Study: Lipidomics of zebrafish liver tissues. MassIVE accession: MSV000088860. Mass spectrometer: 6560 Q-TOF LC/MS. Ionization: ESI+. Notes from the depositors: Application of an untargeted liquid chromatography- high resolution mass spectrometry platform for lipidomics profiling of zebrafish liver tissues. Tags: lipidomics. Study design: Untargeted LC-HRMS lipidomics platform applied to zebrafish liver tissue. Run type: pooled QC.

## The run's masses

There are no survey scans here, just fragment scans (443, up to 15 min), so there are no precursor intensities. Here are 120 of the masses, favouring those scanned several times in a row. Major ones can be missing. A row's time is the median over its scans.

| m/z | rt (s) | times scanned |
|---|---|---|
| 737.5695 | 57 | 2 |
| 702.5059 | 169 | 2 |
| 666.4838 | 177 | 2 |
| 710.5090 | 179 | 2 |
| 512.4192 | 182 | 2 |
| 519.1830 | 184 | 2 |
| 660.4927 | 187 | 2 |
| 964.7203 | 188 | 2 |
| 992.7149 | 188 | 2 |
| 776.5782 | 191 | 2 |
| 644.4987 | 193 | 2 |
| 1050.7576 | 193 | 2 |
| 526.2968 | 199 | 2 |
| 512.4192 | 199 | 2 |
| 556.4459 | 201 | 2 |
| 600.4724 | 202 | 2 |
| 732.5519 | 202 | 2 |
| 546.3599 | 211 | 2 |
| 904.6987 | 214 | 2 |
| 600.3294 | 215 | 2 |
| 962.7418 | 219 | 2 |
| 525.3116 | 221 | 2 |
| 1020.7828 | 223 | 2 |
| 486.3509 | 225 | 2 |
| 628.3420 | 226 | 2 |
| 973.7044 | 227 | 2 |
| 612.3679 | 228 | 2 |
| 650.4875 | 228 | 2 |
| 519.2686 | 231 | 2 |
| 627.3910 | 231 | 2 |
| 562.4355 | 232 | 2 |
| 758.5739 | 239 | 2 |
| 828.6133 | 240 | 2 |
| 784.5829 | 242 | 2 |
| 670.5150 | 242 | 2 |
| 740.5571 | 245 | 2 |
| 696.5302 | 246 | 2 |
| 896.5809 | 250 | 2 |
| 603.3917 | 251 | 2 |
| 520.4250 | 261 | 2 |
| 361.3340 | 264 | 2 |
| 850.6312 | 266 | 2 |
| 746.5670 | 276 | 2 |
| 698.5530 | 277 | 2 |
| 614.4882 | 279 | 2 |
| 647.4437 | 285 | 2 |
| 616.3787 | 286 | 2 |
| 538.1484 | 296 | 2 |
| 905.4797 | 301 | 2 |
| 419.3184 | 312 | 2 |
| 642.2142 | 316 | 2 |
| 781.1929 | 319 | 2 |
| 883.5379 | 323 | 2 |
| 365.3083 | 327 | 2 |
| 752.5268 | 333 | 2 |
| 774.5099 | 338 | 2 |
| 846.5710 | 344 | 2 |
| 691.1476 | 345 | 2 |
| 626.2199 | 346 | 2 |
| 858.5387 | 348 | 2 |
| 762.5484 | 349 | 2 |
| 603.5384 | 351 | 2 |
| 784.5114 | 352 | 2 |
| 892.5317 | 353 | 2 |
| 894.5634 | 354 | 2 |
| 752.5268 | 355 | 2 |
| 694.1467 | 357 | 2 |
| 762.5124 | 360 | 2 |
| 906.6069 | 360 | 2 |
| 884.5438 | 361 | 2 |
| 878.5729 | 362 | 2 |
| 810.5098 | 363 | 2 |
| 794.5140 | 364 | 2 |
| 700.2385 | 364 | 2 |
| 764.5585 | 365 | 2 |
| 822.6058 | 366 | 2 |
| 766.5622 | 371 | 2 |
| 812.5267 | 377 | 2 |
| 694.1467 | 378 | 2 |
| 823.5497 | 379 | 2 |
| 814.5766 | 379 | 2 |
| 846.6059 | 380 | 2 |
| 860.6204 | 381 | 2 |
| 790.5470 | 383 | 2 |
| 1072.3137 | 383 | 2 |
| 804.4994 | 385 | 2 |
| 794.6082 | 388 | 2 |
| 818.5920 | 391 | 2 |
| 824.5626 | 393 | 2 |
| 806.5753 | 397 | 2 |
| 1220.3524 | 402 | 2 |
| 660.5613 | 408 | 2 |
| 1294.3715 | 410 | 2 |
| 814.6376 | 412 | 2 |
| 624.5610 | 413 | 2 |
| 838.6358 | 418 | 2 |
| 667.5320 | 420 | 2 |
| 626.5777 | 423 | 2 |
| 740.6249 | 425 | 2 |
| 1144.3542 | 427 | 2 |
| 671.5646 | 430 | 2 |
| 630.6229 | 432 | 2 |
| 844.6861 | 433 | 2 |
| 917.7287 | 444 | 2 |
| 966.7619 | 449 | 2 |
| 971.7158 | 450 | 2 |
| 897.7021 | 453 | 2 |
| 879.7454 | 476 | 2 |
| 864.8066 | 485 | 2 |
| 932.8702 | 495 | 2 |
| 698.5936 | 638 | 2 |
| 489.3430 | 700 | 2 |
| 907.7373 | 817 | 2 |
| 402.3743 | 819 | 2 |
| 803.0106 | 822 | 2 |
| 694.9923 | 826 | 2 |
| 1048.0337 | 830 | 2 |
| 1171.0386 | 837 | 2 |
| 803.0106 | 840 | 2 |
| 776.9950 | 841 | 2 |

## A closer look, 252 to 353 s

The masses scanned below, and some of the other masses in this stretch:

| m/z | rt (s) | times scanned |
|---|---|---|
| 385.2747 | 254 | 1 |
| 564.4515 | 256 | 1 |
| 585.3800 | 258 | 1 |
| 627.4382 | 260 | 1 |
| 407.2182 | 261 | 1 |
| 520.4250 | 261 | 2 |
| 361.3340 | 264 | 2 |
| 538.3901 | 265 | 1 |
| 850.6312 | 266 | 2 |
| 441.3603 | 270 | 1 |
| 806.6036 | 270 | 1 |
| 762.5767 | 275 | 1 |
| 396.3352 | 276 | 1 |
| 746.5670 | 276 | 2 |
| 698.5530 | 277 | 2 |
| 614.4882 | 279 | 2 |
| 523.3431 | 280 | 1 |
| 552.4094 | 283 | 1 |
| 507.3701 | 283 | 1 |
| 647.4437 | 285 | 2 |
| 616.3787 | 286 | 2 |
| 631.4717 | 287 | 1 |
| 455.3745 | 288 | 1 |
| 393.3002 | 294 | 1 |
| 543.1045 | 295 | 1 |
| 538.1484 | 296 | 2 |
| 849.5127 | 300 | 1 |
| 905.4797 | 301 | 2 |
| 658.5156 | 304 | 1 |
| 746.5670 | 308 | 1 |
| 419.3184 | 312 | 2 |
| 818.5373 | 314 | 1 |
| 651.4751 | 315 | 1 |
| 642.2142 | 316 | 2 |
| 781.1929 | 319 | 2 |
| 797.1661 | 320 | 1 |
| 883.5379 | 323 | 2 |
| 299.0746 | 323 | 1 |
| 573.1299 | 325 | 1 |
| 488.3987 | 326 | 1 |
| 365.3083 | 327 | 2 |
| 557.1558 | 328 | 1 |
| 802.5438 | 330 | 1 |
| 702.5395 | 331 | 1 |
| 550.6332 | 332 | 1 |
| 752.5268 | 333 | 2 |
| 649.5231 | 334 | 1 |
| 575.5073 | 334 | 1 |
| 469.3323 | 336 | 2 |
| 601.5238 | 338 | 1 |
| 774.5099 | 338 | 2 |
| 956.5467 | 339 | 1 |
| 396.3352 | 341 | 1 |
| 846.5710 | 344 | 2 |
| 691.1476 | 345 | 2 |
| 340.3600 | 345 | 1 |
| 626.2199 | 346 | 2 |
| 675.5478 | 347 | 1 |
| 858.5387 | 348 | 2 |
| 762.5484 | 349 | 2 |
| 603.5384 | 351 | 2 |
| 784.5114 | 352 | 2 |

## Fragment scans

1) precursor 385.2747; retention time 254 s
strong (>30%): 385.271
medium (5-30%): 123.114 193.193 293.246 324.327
Ion formula probably C20H42KO4+. This ion alone may not settle the call.

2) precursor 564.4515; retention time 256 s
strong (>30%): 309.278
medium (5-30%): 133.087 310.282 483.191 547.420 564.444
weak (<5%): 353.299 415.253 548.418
[M+NH4]+ of C30H58O8; probably CCCCCCCCC=CCCCCCCCC(=O)OCCOCCOCCOCCOCCOCCO or a near isomer.
Assigned peaks: m/z 309.278 C20H37O2+; m/z 547.420 C30H59O8+ (loss of NH3); m/z 564.444 precursor

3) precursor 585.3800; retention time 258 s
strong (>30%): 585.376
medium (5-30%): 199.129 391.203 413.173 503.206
Comes out with scan 2, and the two masses fit one molecule, C30H58O8, as [M+NH4]+ there and [M+K]+ here. So this ion is probably C30H58KO8+.

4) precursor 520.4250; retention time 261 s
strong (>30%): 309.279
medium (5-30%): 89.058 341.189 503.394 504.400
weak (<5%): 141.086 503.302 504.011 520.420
Likely formula C28H54O7 ([M+NH4]+, ion C28H58NO7+). Much of the strong signal is not assigned to this ion.

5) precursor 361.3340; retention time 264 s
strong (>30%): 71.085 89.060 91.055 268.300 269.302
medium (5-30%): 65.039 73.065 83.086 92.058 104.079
Likely formula C21H44O4 ([M+H]+, ion C21H45O4+). This scan alone may not settle the call.
Assigned peaks: m/z 65.039 C5H5+; m/z 71.085 C5H11+; m/z 73.065 C4H9O+; m/z 83.086 C6H11+; m/z 91.055 C7H7+
Possible structures for C21H44O4 [M+H]+ (probability): 2-[2-(2-pentadecoxyethoxy)ethoxy]ethanol, CCCCCCCCCCCCCCCOCCOCCOCCO, p=0.24; none of these, p=0.76

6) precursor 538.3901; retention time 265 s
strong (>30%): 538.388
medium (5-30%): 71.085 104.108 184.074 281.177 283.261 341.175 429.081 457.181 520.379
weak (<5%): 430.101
[M+H]+ of LPC 19:0, C27H56NO7P (rule-based lipid annotation).
Assigned peaks: m/z 71.085 C5H11+; m/z 184.074 C5H15NO4P+; m/z 283.261 C18H35O2+; m/z 520.379 C27H55NO6P+ (loss of H2O); m/z 538.388 precursor

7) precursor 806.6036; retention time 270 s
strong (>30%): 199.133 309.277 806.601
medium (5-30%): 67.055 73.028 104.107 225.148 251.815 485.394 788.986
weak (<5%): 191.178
Fragments with one fitting formula: 104.107 C5H14NO+, 73.028 C3H5O2+, 67.055 C5H7+.

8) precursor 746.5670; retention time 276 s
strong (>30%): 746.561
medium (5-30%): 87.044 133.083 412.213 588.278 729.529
Ion formula probably C37H80NO13+. This scan alone may not settle the call.

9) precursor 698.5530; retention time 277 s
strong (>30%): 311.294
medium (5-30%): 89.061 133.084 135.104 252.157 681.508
Likely formula C36H72O11 ([M+NH4]+, ion C36H76NO11+).
Assigned peaks: m/z 311.294 C20H39O2+
Possible structures for C36H72O11 [M+NH4]+ (probability): CCCCCCCCCCCCCCCCCC(=O)OCCOCCOCCOCCOCCOCCOCCOCCOCCO, p=0.49; none of these, p=0.51

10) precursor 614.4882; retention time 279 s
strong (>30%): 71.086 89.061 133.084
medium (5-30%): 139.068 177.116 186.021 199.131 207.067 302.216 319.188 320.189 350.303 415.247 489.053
Ion formula probably C31H68NO10+.

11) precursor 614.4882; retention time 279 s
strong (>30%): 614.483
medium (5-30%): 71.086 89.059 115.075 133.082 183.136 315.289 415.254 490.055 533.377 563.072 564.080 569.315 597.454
Ion formula probably C31H68NO10+.
Assigned peaks: m/z 71.086 C5H11+; m/z 89.059 C4H9O2+; m/z 115.075 C6H11O2+; m/z 315.289 C19H39O3+; m/z 415.254 C18H39O10+; m/z 597.454 C31H65O10+ (loss of NH3); m/z 614.483 precursor
Possible structures for C31H64O10 [M+NH4]+ (probability): CCCCCCCCCCCCCOCCOCCOCCOCCOCCOCCOCCOCCOCCO, p=0.34; none of these, p=0.66

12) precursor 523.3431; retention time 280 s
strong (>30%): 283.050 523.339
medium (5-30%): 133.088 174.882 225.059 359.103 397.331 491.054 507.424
Ion formula probably C28H52KO6+. This ion alone may not settle the call.

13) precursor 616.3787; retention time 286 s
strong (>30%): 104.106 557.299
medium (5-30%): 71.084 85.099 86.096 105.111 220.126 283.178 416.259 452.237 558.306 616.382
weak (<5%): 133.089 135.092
Neutral losses: C3H9N to 557.299. Fragments with one fitting formula: 104.106 C5H14NO+, 86.096 C5H12N+.

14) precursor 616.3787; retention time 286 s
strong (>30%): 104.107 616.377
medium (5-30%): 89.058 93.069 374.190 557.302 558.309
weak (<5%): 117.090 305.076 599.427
Neutral losses: C3H9N to 557.302. Fragments with one fitting formula: 104.107 C5H14NO+, 93.069 C7H9+.

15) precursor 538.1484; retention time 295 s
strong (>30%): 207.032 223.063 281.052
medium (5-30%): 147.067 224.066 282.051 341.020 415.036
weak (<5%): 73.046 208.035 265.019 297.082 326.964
Likely siloxane background ion.

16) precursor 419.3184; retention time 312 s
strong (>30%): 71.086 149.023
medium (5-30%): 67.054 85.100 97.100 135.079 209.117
Fragments with one fitting formula: 97.100 C7H13+, 85.100 C6H13+, 71.086 C5H11+, 67.054 C5H7+.

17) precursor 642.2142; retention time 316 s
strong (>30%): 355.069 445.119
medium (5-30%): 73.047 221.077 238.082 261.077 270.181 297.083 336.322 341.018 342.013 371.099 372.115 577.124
Likely siloxane background ion. This scan alone may not settle the call.

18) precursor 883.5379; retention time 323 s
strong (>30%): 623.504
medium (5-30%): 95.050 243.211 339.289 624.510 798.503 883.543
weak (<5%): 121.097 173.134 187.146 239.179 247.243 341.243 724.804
Likely formula C47H79O13P ([M+H]+, ion C47H80O13P+).
Assigned peaks: m/z 95.050 C6H7O+; m/z 243.211 C18H27+; m/z 247.243 C18H31+; m/z 339.289 C21H39O3+

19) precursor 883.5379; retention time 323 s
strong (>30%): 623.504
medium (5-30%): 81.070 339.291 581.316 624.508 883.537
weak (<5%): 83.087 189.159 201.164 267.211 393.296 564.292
Likely formula C47H79O13P ([M+H]+, ion C47H80O13P+).
Assigned peaks: m/z 81.070 C6H9+; m/z 201.164 C15H21+; m/z 267.211 C20H27+; m/z 339.291 C21H39O3+; m/z 883.537 precursor

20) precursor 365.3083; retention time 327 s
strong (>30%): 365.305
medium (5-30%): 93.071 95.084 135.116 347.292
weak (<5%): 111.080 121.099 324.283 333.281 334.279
Ion formula C23H41O3+; adduct and structure open. This scan alone may not settle the call.

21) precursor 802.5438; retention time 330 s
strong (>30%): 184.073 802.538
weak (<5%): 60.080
phosphatidylcholine; PC 38:8; C46H76NO8P; [M+H]+. Only the total of carbons and double bonds is known.
Assigned peaks: m/z 184.073 C5H15NO4P+; m/z 802.538 precursor

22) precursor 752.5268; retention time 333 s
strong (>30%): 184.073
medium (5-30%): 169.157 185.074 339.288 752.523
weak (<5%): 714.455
Lipid: PC 34:5 (C42H74NO8P, [M+H]+). Only the total of carbons and double bonds is known.
Assigned peaks: m/z 184.073 C5H15NO4P+; m/z 339.288 C21H39O3+; m/z 752.523 precursor

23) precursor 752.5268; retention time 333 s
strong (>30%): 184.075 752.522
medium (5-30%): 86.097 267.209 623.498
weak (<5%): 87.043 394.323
Lipid: PC 34:5 (C42H74NO8P, [M+H]+).
Assigned peaks: m/z 86.097 C5H12N+; m/z 267.209 C13H32O3P+; m/z 752.522 precursor

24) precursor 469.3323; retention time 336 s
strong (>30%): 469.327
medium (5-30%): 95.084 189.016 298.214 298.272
Ion formula probably C28H46NaO4+.

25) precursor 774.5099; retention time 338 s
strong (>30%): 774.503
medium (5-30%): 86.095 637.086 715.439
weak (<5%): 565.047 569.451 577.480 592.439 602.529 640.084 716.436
Ion formula probably C42H74NNaO8P+.

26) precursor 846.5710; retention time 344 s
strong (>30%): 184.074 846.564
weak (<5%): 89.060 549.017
Probably PC 40:8;O, C48H80NO9P, as [M+H]+.
Assigned peaks: m/z 184.074 C5H15NO4P+; m/z 846.564 precursor

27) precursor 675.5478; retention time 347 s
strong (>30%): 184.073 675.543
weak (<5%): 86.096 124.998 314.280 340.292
sphingomyelin; SM 32:1;O2; C37H75N2O6P; [M+H]+. Only the total of carbons and double bonds is known.
Assigned peaks: m/z 124.998 C4HN2O3+; m/z 184.073 C5H15NO4P+; m/z 675.543 precursor

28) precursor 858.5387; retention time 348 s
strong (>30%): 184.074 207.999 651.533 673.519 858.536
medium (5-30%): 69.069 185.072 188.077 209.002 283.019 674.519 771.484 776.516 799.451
Lipid: PS 42:9 (C48H76NO10P, [M+H]+). Only the total of carbons and double bonds is known.
Assigned peaks: m/z 69.069 C5H9+; m/z 283.019 C8H12O9P+; m/z 651.533 C43H71O4+; m/z 799.451 C45H68O10P+ (loss of C3H9N); m/z 858.536 precursor

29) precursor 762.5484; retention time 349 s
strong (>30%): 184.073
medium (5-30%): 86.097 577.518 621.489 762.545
Level 3: PC O-36:7 | C44H76NO7P | [M+H]+.
Assigned peaks: m/z 86.097 C5H12N+; m/z 184.073 C5H15NO4P+; m/z 577.518 C37H69O4+; m/z 621.489 C41H65O4+; m/z 762.545 precursor

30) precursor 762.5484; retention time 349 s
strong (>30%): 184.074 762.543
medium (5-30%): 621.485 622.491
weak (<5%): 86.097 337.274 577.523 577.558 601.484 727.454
ether phosphatidylcholine; PC O-36:7; C44H76NO7P; [M+H]+.
Assigned peaks: m/z 86.097 C5H12N+; m/z 337.274 C21H37O3+; m/z 762.543 precursor

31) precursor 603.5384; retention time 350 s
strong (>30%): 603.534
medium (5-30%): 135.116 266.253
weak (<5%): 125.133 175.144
Ion formula probably C39H71O4+.
Assigned peaks: m/z 125.133 C9H17+; m/z 135.116 C10H15+; m/z 603.534 precursor

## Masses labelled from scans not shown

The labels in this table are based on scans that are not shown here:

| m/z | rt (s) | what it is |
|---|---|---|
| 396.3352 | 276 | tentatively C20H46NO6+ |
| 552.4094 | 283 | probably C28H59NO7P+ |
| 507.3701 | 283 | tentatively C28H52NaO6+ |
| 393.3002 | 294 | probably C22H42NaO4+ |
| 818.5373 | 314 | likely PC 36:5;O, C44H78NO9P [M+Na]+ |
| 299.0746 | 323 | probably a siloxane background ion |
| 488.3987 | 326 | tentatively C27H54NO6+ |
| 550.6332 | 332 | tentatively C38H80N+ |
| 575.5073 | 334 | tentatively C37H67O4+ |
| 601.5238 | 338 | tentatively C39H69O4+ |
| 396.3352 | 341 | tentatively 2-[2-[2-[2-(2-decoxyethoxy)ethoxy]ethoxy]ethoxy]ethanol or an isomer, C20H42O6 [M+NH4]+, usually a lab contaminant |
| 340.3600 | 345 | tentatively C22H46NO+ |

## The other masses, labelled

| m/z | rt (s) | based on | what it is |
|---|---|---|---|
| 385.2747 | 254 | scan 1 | tentatively C20H42KO4+ |
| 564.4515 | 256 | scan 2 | likely CCCCCCCCC=CCCCCCCCC(=O)OCCOCCOCCOCCOCCOCCO or an isomer, C30H58O8 [M+NH4]+, usually a lab contaminant |
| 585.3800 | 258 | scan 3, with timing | probably [M+K]+ of the molecule that gives 564.4515 (likely CCCCCCCCC=CCCCCCCCC(=O)OCCOCCOCCOCCOCCOCCO or an isomer), usually a lab contaminant |
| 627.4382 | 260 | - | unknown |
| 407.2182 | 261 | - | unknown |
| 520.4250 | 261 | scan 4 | probably C28H54O7 [M+NH4]+ (the spectrum may be mixed) |
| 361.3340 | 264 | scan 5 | probably C21H44O4 [M+H]+ |
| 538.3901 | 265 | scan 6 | LPC 19:0, C27H56NO7P [M+H]+ |
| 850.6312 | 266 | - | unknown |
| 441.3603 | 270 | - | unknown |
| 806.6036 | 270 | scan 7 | unknown |
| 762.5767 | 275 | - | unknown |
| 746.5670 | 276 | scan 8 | tentatively C37H80NO13+ |
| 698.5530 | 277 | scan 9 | probably C36H72O11 [M+NH4]+ |
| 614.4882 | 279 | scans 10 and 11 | tentatively C31H68NO10+ |
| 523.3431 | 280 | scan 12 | tentatively C28H52KO6+ |
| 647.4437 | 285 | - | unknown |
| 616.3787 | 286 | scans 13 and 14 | unknown |
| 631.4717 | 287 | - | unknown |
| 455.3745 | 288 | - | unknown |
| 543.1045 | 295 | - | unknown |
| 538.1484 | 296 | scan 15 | probably a siloxane background ion |
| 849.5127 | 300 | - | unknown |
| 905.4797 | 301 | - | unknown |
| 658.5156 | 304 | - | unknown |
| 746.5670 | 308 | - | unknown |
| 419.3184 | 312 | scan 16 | unknown |
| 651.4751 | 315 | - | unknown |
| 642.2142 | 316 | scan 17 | probably a siloxane background ion |
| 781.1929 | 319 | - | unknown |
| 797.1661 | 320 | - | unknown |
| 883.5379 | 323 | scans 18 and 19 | probably C47H79O13P [M+H]+ |
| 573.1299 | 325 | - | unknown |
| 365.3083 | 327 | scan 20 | probably C23H41O3+ |
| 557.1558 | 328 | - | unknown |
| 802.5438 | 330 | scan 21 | PC 38:8, C46H76NO8P [M+H]+ |
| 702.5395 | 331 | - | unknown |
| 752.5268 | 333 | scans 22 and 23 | PC 34:5, C42H74NO8P [M+H]+ |
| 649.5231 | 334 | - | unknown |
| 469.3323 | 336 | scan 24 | tentatively C28H46NaO4+ |
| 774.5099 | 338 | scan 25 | tentatively C42H74NNaO8P+ |
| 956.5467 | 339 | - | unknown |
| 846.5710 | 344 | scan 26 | likely PC 40:8;O, C48H80NO9P [M+H]+ |
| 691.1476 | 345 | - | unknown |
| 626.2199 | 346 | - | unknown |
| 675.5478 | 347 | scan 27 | SM 32:1;O2, C37H75N2O6P [M+H]+ |
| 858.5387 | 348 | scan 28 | PS 42:9, C48H76NO10P [M+H]+ |
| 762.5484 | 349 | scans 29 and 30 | PC O-36:7, C44H76NO7P [M+H]+ |
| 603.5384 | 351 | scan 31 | tentatively C39H71O4+ |
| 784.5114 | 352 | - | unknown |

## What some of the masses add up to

- At 256 s, 2 masses probably come from one molecule, likely CCCCCCCCC=CCCCCCCCC(=O)OCCOCCOCCOCCOCCOCCO or an isomer (C30H58O8), usually a lab contaminant: 564.4515 [M+NH4]+ and 585.3800 [M+K]+.